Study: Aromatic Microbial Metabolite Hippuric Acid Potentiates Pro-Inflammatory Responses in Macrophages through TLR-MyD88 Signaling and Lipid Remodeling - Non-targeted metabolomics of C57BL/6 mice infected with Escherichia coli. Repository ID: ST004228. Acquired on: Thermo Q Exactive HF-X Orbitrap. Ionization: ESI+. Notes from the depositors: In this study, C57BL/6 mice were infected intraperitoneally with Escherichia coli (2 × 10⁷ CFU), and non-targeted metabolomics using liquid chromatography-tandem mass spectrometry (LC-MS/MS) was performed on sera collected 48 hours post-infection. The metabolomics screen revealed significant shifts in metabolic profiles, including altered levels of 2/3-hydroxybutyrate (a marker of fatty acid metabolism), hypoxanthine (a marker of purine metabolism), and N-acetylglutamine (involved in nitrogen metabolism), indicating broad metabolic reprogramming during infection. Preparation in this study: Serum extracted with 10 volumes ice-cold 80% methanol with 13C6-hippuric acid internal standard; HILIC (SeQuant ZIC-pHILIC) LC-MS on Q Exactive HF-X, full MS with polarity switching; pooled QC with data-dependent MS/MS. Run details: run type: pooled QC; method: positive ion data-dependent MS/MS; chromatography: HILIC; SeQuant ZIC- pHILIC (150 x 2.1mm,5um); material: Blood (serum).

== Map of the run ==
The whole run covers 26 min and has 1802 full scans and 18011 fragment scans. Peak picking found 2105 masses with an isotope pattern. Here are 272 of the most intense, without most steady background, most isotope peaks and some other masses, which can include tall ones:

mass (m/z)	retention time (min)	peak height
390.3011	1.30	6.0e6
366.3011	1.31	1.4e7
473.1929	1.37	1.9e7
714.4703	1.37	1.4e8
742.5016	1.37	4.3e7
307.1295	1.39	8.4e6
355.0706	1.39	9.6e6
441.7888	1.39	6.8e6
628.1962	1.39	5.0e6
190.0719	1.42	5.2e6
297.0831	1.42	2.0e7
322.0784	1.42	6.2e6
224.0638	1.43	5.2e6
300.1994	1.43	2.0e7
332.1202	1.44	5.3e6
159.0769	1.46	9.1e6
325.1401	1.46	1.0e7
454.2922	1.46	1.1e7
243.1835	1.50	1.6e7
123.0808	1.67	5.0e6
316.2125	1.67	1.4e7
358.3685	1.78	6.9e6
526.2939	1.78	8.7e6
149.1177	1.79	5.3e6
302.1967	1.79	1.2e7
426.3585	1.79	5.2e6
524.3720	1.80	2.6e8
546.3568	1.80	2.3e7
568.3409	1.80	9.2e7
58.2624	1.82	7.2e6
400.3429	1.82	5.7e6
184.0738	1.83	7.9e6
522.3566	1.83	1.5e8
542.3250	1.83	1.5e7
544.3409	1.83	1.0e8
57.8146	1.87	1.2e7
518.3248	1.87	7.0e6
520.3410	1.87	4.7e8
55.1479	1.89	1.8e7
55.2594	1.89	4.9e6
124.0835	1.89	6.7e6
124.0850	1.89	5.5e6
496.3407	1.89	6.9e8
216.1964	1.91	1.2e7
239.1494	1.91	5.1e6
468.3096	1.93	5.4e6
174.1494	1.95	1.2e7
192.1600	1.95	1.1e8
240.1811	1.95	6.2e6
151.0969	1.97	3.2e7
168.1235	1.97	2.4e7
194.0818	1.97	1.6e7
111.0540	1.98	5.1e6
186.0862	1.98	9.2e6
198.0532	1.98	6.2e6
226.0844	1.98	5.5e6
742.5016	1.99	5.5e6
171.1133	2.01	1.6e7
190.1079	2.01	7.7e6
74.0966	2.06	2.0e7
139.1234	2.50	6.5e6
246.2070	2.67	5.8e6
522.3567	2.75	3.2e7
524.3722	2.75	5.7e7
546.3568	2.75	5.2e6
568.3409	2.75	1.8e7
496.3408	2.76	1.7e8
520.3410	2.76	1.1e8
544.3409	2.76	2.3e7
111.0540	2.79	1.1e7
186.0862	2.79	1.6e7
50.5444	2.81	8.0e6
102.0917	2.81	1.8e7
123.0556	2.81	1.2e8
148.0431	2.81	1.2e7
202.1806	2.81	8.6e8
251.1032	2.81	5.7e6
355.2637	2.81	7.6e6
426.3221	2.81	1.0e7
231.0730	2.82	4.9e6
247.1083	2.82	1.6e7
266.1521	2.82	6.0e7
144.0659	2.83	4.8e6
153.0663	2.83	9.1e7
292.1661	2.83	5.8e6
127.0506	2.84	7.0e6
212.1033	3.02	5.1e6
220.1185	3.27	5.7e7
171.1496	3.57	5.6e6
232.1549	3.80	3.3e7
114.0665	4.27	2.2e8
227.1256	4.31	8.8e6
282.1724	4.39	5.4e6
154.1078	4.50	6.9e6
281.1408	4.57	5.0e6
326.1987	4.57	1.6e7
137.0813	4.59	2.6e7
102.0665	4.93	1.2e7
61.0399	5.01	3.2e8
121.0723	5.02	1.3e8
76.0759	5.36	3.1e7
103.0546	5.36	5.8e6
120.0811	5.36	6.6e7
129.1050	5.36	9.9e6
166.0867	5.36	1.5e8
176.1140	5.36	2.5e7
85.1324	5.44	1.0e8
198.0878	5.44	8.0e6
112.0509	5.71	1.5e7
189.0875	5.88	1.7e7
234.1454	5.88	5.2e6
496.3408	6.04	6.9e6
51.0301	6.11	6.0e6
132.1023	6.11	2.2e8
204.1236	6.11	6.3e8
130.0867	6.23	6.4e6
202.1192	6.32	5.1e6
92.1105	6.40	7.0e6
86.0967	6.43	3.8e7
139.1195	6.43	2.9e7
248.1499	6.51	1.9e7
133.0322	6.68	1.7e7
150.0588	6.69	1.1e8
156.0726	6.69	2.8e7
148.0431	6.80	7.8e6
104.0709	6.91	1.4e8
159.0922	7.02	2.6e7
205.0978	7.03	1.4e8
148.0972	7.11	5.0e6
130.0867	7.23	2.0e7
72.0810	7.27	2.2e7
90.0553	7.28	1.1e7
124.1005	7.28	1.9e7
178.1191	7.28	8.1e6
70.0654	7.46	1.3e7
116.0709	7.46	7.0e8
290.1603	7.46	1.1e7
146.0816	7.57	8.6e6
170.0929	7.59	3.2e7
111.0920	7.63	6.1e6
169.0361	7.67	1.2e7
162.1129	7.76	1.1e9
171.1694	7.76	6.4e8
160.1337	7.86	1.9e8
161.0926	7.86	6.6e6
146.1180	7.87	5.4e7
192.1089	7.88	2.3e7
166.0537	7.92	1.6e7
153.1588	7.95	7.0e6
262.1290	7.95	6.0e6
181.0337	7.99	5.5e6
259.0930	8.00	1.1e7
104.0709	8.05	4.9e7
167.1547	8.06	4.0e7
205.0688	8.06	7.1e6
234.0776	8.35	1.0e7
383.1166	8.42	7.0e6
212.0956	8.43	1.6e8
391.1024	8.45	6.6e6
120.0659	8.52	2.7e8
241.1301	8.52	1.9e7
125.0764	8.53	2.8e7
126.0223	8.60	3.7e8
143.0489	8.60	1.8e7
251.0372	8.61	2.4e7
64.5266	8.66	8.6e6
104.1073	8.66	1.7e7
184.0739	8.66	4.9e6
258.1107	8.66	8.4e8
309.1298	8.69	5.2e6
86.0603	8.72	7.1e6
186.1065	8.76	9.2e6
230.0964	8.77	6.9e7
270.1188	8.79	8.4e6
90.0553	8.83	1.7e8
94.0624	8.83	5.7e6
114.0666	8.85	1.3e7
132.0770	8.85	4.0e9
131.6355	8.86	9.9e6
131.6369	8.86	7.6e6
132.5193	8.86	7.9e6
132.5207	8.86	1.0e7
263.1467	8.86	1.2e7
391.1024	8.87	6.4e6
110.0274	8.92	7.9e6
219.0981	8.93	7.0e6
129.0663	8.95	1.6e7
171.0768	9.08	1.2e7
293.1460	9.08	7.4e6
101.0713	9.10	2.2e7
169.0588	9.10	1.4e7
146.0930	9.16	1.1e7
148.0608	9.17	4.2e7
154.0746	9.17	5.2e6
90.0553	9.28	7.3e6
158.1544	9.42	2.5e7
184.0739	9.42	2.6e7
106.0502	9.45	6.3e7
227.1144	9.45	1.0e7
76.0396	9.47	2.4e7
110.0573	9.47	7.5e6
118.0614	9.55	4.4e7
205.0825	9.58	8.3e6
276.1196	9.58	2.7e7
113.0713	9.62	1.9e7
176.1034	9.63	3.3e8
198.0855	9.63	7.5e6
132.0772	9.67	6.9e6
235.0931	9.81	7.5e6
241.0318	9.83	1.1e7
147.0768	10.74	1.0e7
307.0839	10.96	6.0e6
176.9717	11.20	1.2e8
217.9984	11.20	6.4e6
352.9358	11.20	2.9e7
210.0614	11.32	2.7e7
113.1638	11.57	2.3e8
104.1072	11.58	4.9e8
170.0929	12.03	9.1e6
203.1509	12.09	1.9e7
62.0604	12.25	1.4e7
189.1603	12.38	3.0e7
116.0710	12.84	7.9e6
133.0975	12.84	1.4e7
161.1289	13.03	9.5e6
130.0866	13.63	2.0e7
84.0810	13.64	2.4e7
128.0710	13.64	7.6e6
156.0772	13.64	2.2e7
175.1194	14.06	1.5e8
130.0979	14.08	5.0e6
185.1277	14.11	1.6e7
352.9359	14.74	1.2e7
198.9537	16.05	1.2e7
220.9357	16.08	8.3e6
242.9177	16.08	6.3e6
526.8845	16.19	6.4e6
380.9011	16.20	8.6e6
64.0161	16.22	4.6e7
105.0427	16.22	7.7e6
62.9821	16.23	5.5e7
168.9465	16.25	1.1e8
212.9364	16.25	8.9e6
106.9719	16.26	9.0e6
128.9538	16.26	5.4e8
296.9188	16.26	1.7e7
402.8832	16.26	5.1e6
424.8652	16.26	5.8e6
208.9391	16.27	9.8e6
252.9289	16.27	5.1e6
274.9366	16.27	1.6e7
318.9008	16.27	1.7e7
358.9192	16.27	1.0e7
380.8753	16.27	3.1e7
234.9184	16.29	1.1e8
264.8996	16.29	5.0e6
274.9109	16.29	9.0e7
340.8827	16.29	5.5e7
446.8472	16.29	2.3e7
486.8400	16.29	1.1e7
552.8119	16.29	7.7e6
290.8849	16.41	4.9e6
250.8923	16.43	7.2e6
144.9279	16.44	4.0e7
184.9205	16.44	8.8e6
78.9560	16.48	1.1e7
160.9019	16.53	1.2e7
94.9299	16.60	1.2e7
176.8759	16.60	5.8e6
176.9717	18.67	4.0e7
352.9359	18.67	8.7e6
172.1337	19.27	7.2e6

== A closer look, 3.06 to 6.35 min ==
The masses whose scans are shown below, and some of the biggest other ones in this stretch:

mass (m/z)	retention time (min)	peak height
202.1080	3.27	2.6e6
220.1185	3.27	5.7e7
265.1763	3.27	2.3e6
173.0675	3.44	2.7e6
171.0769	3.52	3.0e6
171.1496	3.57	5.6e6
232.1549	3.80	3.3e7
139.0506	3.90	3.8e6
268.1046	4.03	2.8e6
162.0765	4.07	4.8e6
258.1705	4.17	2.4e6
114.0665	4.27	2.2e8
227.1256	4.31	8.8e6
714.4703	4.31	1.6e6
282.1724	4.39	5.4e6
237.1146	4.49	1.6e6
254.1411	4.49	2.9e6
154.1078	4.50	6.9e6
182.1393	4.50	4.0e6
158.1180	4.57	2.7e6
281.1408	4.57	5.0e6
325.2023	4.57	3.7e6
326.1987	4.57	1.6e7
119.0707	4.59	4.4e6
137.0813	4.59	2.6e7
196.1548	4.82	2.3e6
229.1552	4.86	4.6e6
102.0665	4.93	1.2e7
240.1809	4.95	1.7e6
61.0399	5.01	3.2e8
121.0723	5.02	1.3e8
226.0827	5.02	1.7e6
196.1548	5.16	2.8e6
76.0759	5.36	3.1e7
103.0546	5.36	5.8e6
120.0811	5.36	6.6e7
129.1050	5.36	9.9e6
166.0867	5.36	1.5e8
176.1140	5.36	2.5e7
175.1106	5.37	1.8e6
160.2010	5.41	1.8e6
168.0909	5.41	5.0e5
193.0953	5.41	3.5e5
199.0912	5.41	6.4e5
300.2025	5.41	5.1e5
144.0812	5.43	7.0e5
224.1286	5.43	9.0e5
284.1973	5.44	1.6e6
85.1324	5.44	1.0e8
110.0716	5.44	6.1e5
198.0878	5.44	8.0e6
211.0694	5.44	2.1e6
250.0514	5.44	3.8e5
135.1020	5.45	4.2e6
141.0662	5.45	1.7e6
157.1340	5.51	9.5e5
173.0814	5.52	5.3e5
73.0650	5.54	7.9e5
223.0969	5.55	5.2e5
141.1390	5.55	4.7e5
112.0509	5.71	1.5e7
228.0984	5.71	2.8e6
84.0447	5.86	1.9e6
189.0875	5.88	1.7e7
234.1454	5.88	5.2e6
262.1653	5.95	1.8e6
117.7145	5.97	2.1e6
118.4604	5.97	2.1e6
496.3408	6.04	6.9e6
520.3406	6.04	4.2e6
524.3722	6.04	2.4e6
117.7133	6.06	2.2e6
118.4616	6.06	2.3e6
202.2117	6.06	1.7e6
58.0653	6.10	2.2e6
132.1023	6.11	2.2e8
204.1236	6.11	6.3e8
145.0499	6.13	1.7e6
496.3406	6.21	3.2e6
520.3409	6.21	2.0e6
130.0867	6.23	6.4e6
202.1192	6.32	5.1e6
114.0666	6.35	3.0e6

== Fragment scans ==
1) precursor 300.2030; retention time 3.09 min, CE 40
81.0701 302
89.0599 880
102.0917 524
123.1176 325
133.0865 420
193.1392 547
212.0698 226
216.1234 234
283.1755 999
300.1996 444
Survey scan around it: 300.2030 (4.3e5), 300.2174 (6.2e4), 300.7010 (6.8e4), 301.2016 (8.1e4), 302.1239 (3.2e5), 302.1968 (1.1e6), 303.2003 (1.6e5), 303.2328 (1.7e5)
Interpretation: Mass differences fit NH3 to 283.1755. By mass alone: 102.0917 C5H12NO+, 89.0599 C4H9O2+, 81.0701 C6H9+. Possible markers: 89.0599 (polyethylene glycol unit). No formula scored well. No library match.

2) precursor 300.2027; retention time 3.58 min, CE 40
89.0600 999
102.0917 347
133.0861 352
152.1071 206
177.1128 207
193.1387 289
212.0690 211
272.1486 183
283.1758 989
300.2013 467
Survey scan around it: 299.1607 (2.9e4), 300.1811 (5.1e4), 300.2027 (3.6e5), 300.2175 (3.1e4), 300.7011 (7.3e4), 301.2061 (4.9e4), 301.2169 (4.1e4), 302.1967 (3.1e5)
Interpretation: Ion formula C12H30NO7+; adduct and structure open. Estimated probability 1.00. Class: Organooxygen compounds.
Fragment ions: 300.2013 = precursor | 283.1758 = C12H27O7+ (NH3 lost) | 152.1071 = C9H14NO+ | 133.0861 = C6H13O3+ | 89.0600 = C4H9O2+

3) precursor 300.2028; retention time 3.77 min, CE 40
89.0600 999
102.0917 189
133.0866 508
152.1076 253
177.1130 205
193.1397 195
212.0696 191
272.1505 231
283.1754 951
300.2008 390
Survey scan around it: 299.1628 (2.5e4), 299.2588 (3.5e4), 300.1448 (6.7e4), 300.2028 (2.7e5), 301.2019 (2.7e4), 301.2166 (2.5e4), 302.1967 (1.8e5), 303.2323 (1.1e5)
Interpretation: Ion formula C12H30NO7+; adduct and structure open. Estimated probability 0.99.
Fragment ions: 300.2008 = precursor | 283.1754 = C12H27O7+ (NH3 lost) | 152.1076 = C9H14NO+ | 133.0866 = C6H13O3+ | 89.0600 = C4H9O2+

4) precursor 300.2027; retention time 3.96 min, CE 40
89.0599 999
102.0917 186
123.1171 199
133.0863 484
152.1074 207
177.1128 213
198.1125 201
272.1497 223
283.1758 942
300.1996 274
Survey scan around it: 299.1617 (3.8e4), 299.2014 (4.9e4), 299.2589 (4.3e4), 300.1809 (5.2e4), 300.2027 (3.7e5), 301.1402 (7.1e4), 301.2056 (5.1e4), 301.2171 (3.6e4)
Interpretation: Ion formula C12H30NO7+; adduct and structure open. Estimated probability 0.99.
Fragment ions: 300.1996 = precursor | 283.1758 = C12H27O7+ (NH3 lost) | 198.1125 = C10H16NO3+ | 152.1074 = C9H14NO+ | 133.0863 = C6H13O3+ | 123.1171 = C9H15+ | 89.0599 = C4H9O2+

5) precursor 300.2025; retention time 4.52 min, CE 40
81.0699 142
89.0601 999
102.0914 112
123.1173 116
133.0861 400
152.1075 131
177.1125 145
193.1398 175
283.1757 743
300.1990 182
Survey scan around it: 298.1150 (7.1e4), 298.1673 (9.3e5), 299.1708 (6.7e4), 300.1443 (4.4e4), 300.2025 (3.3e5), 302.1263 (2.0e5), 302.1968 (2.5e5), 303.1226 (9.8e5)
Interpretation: [M+NH4]+ of C12H26O7; probably Hexaethylene glycol, OCCOCCOCCOCCOCCOCCO or a near isomer. Estimated probability 0.72.
Fragment ions: 300.1990 = precursor | 283.1757 = C12H27O7+ (NH3 lost) | 152.1075 = C9H14NO+ | 133.0861 = C6H13O3+ | 123.1173 = C9H15+ | 89.0601 = C4H9O2+ | 81.0699 = C6H9+
Chance of each structure for C12H26O7 [M+NH4]+: Hexaethylene glycol, OCCOCCOCCOCCOCCOCCO 0.39 | none of these 0.61

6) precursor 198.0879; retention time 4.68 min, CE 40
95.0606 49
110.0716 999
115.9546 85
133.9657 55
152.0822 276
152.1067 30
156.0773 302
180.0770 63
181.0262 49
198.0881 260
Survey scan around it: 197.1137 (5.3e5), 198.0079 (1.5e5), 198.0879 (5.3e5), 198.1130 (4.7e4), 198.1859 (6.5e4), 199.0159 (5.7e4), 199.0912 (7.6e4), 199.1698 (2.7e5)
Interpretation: Putatively N-Acetylhistidine (C8H11N3O3, [M+H]+): CC(=O)NC(Cc1cnc[nH]1)C(=O)O.
Fragment ions: 198.0881 = precursor | 180.0770 = C8H10N3O2+ (H2O lost) | 156.0773 = C6H10N3O2+ (C2H2O lost) | 152.0822 = C7H10N3O+ (CH2O2 lost) | 110.0716 = C5H8N3+ histidine immonium | 95.0606 = C5H7N2+

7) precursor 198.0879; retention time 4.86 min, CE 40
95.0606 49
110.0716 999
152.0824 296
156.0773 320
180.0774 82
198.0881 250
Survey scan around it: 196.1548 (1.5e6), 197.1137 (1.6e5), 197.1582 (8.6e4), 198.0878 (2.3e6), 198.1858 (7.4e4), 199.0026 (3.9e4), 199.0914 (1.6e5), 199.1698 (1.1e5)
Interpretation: [M+H]+, C8H11N3O3, CC(=O)NC(Cc1cnc[nH]1)C(=O)O, N-Acetylhistidine [level 2].
Fragment ions: 198.0881 = precursor | 180.0774 = C8H10N3O2+ (H2O lost) | 156.0773 = C6H10N3O2+ (C2H2O lost) | 152.0824 = C7H10N3O+ (CH2O2 lost) | 110.0716 = C5H8N3+ histidine immonium | 95.0606 = C5H7N2+

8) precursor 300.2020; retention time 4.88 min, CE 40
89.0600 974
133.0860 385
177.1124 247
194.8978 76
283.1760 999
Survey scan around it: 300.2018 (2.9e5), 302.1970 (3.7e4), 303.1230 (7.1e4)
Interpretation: C12H26O7, seen as [M+NH4]+; assigned to Hexaethylene glycol, OCCOCCOCCOCCOCCOCCO. Estimated probability 0.93.
Fragment ions: 283.1760 = C12H27O7+ (NH3 lost) | 133.0860 = C6H13O3+ from *CCOCCOCCO | 89.0600 = C4H9O2+ from *CCOCCO
Chance of each structure for C12H26O7 [M+NH4]+: Hexaethylene glycol, OCCOCCOCCOCCOCCOCCO 0.93 | none of these 0.07

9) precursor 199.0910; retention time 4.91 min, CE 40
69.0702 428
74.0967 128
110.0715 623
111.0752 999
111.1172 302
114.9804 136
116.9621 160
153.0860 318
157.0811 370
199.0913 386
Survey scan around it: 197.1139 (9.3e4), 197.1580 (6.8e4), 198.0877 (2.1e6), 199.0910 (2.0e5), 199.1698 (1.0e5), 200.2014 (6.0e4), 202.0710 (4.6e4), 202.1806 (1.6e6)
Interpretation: Ion formula C8H12N3O3+; adduct and structure open. The selected precursor is its M+1 isotope peak.

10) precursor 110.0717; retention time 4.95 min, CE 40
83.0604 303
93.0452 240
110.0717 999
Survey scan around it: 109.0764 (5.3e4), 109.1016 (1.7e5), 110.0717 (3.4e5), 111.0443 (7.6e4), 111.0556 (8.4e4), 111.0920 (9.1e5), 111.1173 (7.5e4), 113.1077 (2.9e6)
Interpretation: Ion C5H8N3+, likely [M+H]+ of C5H7N3; structure open. Estimated probability 0.91.
Fragment ions: 110.0717 = precursor | 93.0452 = C5H5N2+ (NH3 lost) | 83.0604 = C4H7N2+ (HCN lost)

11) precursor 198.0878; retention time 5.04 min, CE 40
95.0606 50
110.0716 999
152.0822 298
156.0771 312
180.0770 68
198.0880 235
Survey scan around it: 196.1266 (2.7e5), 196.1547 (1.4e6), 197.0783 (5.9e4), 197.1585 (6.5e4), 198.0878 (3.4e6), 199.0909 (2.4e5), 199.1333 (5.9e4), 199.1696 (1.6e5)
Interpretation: C8H11N3O3, seen as [M+H]+. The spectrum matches N-Acetylhistidine, CC(=O)NC(Cc1cnc[nH]1)C(=O)O (MSI level 2).
Fragment ions: 198.0880 = precursor | 180.0770 = C8H10N3O2+ (H2O lost) | 156.0771 = C6H10N3O2+ (C2H2O lost) | 152.0822 = C7H10N3O+ (CH2O2 lost) | 110.0716 = C5H8N3+ histidine immonium | 95.0606 = C5H7N2+

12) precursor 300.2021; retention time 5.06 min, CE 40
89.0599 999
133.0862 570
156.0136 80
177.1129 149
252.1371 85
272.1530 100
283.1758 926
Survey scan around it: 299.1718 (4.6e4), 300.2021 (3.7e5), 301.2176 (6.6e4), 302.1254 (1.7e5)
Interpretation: C12H26O7, seen as [M+NH4]+; assigned to Hexaethylene glycol, OCCOCCOCCOCCOCCOCCO. Estimated probability 0.93.
Fragment ions: 283.1758 = C12H27O7+ (NH3 lost) | 133.0862 = C6H13O3+ from *CCOCCOCCO | 89.0599 = C4H9O2+ from *CCOCCO
Chance of each structure for C12H26O7 [M+NH4]+: Hexaethylene glycol, OCCOCCOCCOCCOCCOCCO 0.93 | none of these 0.07

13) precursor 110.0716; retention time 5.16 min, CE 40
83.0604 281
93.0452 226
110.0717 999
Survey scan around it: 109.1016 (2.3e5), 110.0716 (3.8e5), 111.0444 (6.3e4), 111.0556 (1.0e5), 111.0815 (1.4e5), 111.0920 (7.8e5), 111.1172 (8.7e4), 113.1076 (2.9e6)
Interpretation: Ion formula C5H8N3+; adduct and structure open. May be an in-source fragment. Estimated probability 1.00.
Fragment ions: 110.0717 = precursor | 93.0452 = C5H5N2+ (NH3 lost) | 83.0604 = C4H7N2+ (HCN lost)

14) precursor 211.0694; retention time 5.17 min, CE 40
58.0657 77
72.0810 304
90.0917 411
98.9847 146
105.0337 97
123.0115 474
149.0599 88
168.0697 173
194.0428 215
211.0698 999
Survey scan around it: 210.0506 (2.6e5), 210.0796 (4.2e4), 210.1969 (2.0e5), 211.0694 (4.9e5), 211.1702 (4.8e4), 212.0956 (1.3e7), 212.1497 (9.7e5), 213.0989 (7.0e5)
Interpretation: Ion formula C7H12N2NaO4+; adduct and structure open. Estimated probability 0.99. Class: Carboxylic acids and derivatives.
Fragment ions: 211.0698 = precursor | 194.0428 = C7H9NNaO4+ (NH3 lost) | 105.0337 = C7H5O+ | 90.0917 = C4H12NO+ | 72.0810 = C4H10N+ | 58.0657 = C3H8N+

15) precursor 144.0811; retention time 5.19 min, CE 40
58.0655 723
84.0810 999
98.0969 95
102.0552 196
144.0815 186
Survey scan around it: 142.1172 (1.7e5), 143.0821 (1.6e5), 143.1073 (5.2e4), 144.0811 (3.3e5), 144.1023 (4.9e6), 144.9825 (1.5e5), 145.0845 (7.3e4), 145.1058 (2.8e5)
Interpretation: Ion formula C10H10N+; adduct and structure open. This ion alone may not settle the call. The spectrum may be mixed.

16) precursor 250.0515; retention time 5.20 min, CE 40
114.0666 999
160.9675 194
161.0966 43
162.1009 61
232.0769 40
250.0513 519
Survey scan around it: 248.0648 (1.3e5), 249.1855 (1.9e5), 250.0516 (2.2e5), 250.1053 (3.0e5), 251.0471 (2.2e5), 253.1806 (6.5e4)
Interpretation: By mass alone: 114.0666 C4H8N3O+. Tentative formulas, best first: C9H14Cl2N3O+, score 0.27. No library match. The spectrum may be mixed.

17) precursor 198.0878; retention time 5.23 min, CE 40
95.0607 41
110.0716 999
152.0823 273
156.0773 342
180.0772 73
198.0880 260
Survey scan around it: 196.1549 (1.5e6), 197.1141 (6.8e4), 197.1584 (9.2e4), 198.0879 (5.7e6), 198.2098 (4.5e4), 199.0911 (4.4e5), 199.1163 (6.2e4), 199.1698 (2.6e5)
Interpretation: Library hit: N-Acetylhistidine; C8H11N3O3; [M+H]+; CC(=O)NC(Cc1cnc[nH]1)C(=O)O.
Fragment ions: 198.0880 = precursor | 180.0772 = C8H10N3O2+ (H2O lost) | 156.0773 = C6H10N3O2+ (C2H2O lost) | 152.0823 = C7H10N3O+ (CH2O2 lost) | 110.0716 = C5H8N3+ histidine immonium | 95.0607 = C5H7N2+

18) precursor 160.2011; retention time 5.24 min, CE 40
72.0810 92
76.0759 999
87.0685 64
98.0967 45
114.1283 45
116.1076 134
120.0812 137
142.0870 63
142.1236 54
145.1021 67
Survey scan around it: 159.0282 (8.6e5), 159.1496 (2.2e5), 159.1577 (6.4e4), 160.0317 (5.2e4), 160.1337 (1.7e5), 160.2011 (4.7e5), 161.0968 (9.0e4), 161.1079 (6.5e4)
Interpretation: No formula scored well. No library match.

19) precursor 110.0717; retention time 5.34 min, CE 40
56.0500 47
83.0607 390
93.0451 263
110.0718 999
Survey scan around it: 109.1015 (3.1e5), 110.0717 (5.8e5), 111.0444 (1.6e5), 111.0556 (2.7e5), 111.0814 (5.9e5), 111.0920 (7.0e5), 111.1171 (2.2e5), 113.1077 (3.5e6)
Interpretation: Ion formula C5H8N3+; adduct and structure open. May be an in-source fragment. Estimated probability 1.00.
Fragment ions: 110.0718 = precursor | 93.0451 = C5H5N2+ (NH3 lost) | 83.0607 = C4H7N2+ (HCN lost) | 56.0500 = C3H6N+ (C2H2N2 lost)

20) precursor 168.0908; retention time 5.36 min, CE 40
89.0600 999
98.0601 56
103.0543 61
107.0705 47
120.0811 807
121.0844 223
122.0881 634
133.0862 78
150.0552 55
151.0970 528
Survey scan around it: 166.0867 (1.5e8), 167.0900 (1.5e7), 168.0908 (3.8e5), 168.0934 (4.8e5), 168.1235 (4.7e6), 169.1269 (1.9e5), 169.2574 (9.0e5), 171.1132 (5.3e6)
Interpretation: By mass alone: 120.0811 C8H10N+, 103.0543 C8H7+, 98.0601 C5H8NO+. Possible markers: 120.0811 (phenylalanine immonium). No formula scored well. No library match. The spectrum may be mixed.

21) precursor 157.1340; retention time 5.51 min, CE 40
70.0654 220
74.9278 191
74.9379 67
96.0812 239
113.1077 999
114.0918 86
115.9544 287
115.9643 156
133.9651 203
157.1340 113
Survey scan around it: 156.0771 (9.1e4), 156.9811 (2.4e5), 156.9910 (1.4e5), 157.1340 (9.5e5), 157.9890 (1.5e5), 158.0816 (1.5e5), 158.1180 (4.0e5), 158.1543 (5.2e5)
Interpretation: Ion formula C8H17N2O+; adduct and structure open. Estimated probability 0.95.
Fragment ions: 157.1340 = precursor | 114.0918 = C6H12NO+ (C2H5N lost) | 113.1077 = C6H13N2+ (C2H4O lost) | 96.0812 = C6H10N+ (C2H7NO lost) | 70.0654 = C4H8N+ (C4H9NO lost)

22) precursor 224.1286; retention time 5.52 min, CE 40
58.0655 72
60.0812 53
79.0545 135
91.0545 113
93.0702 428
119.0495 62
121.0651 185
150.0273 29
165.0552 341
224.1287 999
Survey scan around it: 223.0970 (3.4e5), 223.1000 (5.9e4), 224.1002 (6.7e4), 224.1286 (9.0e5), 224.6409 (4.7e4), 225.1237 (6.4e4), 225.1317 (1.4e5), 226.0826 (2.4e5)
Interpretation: Ion formula C12H18NO3+; adduct and structure open. Estimated probability 1.00.
Fragment ions: 224.1287 = precursor | 165.0552 = C9H9O3+ (C3H9N lost) | 121.0651 = C8H9O+ | 119.0495 = C8H7O+ | 93.0702 = C7H9+ | 91.0545 = C7H7+ | 79.0545 = C6H7+ | 60.0812 = C3H10N+ | 58.0655 = C3H8N+
Chance of each structure for C12H18NO3 [M]+: tyrosine betaine, C[N+](C)(C)C(Cc1ccc(O)cc1)C(=O)O 0.10 | C[N+](C)(C)CC(OC(=O)O)c1ccccc1 (in silico) 0.05 | none of these 0.85

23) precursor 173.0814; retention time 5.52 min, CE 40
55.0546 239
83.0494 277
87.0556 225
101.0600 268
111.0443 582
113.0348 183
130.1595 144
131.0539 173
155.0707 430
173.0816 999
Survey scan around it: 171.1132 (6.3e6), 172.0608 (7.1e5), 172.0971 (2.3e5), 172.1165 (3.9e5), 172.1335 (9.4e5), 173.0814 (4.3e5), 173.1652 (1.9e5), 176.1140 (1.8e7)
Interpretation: Ion formula C8H13O4+; adduct and structure open. May be an in-source fragment. Estimated probability 0.99.
Fragment ions: 173.0816 = precursor | 155.0707 = C8H11O3+ (H2O lost) | 111.0443 = C6H7O2+ (C2H6O2 lost) | 101.0600 = C5H9O2+ (C3H4O2 lost) | 83.0494 = C5H7O+ (C3H6O3 lost) | 55.0546 = C4H7+

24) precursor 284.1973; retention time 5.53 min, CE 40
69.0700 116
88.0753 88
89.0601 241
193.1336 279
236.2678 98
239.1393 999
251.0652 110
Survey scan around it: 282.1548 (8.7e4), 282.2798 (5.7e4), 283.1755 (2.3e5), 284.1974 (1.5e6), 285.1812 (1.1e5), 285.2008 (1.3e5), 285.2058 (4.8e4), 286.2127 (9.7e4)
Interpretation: Ion formula probably C14H26N3O3+. Estimated probability 0.57.
Fragment ions: 239.1393 = C12H19N2O3+ (C2H7N lost) | 193.1336 = C11H17N2O+ (C3H9NO2 lost) | 88.0753 = C4H10NO+ | 69.0700 = C5H9+

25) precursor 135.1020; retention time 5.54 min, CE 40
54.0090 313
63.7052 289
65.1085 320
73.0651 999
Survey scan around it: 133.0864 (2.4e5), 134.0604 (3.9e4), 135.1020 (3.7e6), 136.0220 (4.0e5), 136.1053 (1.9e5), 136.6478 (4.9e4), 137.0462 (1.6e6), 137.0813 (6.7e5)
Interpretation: Ion formula C6H15O3+; adduct and structure open. This ion alone may not settle the call. Estimated probability 0.98.
Fragment ions: 73.0651 = C4H9O+ (C2H6O2 lost)

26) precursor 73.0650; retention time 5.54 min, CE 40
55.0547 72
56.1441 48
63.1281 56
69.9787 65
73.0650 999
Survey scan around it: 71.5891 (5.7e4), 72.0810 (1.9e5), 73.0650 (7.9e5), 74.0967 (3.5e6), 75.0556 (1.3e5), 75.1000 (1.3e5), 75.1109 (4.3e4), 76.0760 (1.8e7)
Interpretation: Ion formula C4H9O+; adduct and structure open. This ion alone may not settle the call.

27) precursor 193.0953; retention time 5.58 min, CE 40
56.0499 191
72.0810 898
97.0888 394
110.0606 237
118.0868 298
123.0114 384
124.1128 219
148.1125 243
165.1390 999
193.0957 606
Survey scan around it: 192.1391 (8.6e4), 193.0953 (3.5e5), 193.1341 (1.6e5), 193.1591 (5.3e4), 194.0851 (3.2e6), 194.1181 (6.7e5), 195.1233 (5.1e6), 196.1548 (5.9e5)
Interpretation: Ion formula probably C8H14N2NaO2+. This ion alone may not settle the call. Estimated probability 0.79.
Fragment ions: 193.0957 = precursor | 124.1128 = C8H14N+ (NNaO2 lost) | 118.0868 = C5H12NO2+ (C3H2NNa lost) | 110.0606 = C6H8NO+ (C2H6NNaO lost) | 72.0810 = C4H10N+ | 56.0499 = C3H6N+

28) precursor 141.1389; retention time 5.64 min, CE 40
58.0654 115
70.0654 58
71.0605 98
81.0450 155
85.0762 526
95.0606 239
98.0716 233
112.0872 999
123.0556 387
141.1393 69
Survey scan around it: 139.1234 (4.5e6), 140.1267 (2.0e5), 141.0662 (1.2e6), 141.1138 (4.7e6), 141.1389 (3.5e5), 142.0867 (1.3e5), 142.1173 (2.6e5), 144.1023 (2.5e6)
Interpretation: Ion formula probably C8H17N2+. Much of the strong signal is not assigned to this ion. The spectrum may be mixed.

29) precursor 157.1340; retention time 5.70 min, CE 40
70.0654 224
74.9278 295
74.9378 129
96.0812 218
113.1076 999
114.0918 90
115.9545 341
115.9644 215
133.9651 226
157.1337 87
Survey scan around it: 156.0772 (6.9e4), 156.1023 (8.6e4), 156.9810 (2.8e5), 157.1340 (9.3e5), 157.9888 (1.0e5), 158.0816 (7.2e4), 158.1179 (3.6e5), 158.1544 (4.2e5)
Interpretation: Ion formula C8H17N2O+; adduct and structure open. Estimated probability 0.95.
Fragment ions: 157.1337 = precursor | 114.0918 = C6H12NO+ (C2H5N lost) | 113.1076 = C6H13N2+ (C2H4O lost) | 96.0812 = C6H10N+ (C2H7NO lost) | 70.0654 = C4H8N+ (C4H9NO lost)

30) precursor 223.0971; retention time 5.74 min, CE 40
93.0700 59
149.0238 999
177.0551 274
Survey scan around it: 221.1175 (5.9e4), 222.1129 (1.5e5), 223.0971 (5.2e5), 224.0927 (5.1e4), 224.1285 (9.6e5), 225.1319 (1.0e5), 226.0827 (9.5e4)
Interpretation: Ion formula C12H15O4+; adduct and structure open. Estimated probability 1.00. Class: Benzene and substituted derivatives.
Fragment ions: 177.0551 = C10H9O3+ (C2H6O lost) | 149.0238 = C8H5O3+ (C4H10O lost) | 93.0700 = C7H9+

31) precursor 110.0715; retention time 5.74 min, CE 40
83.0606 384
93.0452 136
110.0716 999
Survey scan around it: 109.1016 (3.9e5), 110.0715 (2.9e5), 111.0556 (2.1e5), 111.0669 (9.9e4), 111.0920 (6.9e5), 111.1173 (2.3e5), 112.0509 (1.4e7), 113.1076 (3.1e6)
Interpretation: Ion formula C5H8N3+; adduct and structure open. May be an in-source fragment. Estimated probability 0.99.
Fragment ions: 110.0716 = precursor | 93.0452 = C5H5N2+ (NH3 lost) | 83.0606 = C4H7N2+ (HCN lost)

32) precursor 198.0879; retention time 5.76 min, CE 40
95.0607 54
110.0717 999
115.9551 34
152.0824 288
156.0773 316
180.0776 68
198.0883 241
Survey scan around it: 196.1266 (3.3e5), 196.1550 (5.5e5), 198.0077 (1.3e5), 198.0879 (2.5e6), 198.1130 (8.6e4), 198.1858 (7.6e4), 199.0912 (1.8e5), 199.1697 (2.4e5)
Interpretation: Putatively N-Acetylhistidine (C8H11N3O3, [M+H]+): CC(=O)NC(Cc1cnc[nH]1)C(=O)O.
Fragment ions: 198.0883 = precursor | 180.0776 = C8H10N3O2+ (H2O lost) | 156.0773 = C6H10N3O2+ (C2H2O lost) | 152.0824 = C7H10N3O+ (CH2O2 lost) | 110.0717 = C5H8N3+ histidine immonium | 95.0607 = C5H7N2+

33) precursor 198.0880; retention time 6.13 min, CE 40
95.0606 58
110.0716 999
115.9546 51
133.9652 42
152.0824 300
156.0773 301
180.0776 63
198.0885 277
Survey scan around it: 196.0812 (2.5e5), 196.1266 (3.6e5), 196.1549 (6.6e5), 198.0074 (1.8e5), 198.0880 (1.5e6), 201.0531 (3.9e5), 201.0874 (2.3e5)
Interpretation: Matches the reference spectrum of N-Acetylhistidine. Formula C8H11N3O3, ion [M+H]+, structure CC(=O)NC(Cc1cnc[nH]1)C(=O)O.
Fragment ions: 198.0885 = precursor | 180.0776 = C8H10N3O2+ (H2O lost) | 156.0773 = C6H10N3O2+ (C2H2O lost) | 152.0824 = C7H10N3O+ (CH2O2 lost) | 110.0716 = C5H8N3+ histidine immonium | 95.0606 = C5H7N2+

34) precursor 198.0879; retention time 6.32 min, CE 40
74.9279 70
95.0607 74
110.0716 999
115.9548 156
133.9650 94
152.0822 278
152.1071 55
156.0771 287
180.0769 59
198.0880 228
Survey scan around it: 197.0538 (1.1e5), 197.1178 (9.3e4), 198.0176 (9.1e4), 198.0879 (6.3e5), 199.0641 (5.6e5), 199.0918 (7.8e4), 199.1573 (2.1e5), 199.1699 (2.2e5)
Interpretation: Level 3: C8H11N3O3 | [M+H]+ | N-Acetylhistidine or isomer | CC(=O)NC(Cc1cnc[nH]1)C(=O)O.
Fragment ions: 198.0880 = precursor | 180.0769 = C8H10N3O2+ (H2O lost) | 156.0771 = C6H10N3O2+ (C2H2O lost) | 152.0822 = C7H10N3O+ (CH2O2 lost) | 110.0716 = C5H8N3+ (C3H4O3 lost) | 95.0607 = C5H7N2+

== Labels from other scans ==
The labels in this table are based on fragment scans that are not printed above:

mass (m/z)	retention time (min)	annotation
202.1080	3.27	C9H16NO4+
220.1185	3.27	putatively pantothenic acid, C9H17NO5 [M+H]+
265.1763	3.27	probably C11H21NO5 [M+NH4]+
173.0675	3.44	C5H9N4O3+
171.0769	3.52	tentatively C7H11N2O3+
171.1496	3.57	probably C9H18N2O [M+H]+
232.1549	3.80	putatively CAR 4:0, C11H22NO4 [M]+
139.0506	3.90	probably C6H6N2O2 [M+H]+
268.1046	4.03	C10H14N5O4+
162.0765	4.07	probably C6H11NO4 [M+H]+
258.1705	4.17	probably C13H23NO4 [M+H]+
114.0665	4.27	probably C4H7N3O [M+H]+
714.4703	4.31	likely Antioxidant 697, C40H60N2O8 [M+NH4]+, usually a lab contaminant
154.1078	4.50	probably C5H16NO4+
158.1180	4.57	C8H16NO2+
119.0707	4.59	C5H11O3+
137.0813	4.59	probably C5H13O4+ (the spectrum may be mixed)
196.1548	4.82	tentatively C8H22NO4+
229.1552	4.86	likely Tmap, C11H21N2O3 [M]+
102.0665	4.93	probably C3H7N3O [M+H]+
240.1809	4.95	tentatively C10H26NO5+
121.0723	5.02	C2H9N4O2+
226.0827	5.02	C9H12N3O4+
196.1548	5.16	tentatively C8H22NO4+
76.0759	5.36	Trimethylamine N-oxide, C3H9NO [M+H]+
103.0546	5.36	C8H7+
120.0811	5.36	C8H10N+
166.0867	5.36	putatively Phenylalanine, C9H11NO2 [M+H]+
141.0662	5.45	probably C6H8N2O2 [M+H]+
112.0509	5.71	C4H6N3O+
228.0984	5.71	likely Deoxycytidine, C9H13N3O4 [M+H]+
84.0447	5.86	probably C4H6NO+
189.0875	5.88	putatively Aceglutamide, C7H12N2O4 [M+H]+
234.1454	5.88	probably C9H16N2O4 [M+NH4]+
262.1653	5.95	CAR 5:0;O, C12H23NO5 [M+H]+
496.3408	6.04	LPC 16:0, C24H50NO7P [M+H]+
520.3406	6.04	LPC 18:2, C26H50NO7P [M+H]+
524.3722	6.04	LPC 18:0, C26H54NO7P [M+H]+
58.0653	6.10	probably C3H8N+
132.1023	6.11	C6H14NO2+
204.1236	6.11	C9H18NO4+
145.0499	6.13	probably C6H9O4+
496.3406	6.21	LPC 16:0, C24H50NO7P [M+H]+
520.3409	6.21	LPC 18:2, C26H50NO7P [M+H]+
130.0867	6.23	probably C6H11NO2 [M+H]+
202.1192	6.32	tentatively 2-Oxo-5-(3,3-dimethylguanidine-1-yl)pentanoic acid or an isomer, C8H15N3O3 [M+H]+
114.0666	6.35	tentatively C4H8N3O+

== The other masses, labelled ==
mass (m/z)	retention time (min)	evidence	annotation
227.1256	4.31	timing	probably [2M+H]+ of the molecule that gives 114.0665 (C4H7N3O)
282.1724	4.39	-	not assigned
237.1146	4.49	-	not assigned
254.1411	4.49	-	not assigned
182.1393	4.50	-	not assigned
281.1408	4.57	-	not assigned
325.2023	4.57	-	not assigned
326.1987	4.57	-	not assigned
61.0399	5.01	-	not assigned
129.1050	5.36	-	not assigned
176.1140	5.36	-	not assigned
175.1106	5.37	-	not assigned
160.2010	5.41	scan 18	not assigned
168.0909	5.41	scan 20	not assigned
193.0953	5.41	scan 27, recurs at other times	tentatively C8H14N2NaO2+ (perhaps background, or a peak's tail)
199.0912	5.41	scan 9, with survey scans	probably an isotope peak of 198.0878
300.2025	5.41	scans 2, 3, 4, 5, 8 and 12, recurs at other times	likely Hexaethylene glycol or an isomer, C12H26O7 [M+NH4]+, usually a lab contaminant (perhaps background, or a peak's tail)
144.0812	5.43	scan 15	probably C10H10N+ (the spectrum may be mixed)
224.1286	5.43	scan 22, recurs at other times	C12H18NO3+ (perhaps background, or a peak's tail)
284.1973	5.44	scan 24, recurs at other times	tentatively C14H26N3O3+ (perhaps background, or a peak's tail)
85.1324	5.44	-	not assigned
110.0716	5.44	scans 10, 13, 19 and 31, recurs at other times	probably C5H7N3 [M+H]+ (perhaps background, or a peak's tail)
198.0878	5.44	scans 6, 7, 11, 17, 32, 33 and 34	putatively N-Acetylhistidine, C8H11N3O3 [M+H]+
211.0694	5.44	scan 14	C7H12N2NaO4+
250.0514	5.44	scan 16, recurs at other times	not assigned (perhaps background, or a peak's tail)
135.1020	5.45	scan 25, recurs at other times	probably C6H15O3+ (perhaps background, or a peak's tail)
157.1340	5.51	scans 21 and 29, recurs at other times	C8H17N2O+ (perhaps background, or a peak's tail)
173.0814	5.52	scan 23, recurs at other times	C8H13O4+ (perhaps background, or a peak's tail)
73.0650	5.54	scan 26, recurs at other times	probably C4H9O+ (perhaps background, or a peak's tail)
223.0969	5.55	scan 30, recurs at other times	C12H15O4+ (perhaps background, or a peak's tail)
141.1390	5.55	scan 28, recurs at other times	tentatively C8H17N2+ (the spectrum may be mixed) (perhaps background, or a peak's tail)
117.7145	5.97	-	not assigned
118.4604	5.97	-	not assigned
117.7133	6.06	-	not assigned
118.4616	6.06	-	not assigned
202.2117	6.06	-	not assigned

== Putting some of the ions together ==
- At 4.27 min, 2 masses probably come from one molecule, C4H7N3O: 114.0665 [M+H]+ and 227.1256 [2M+H]+.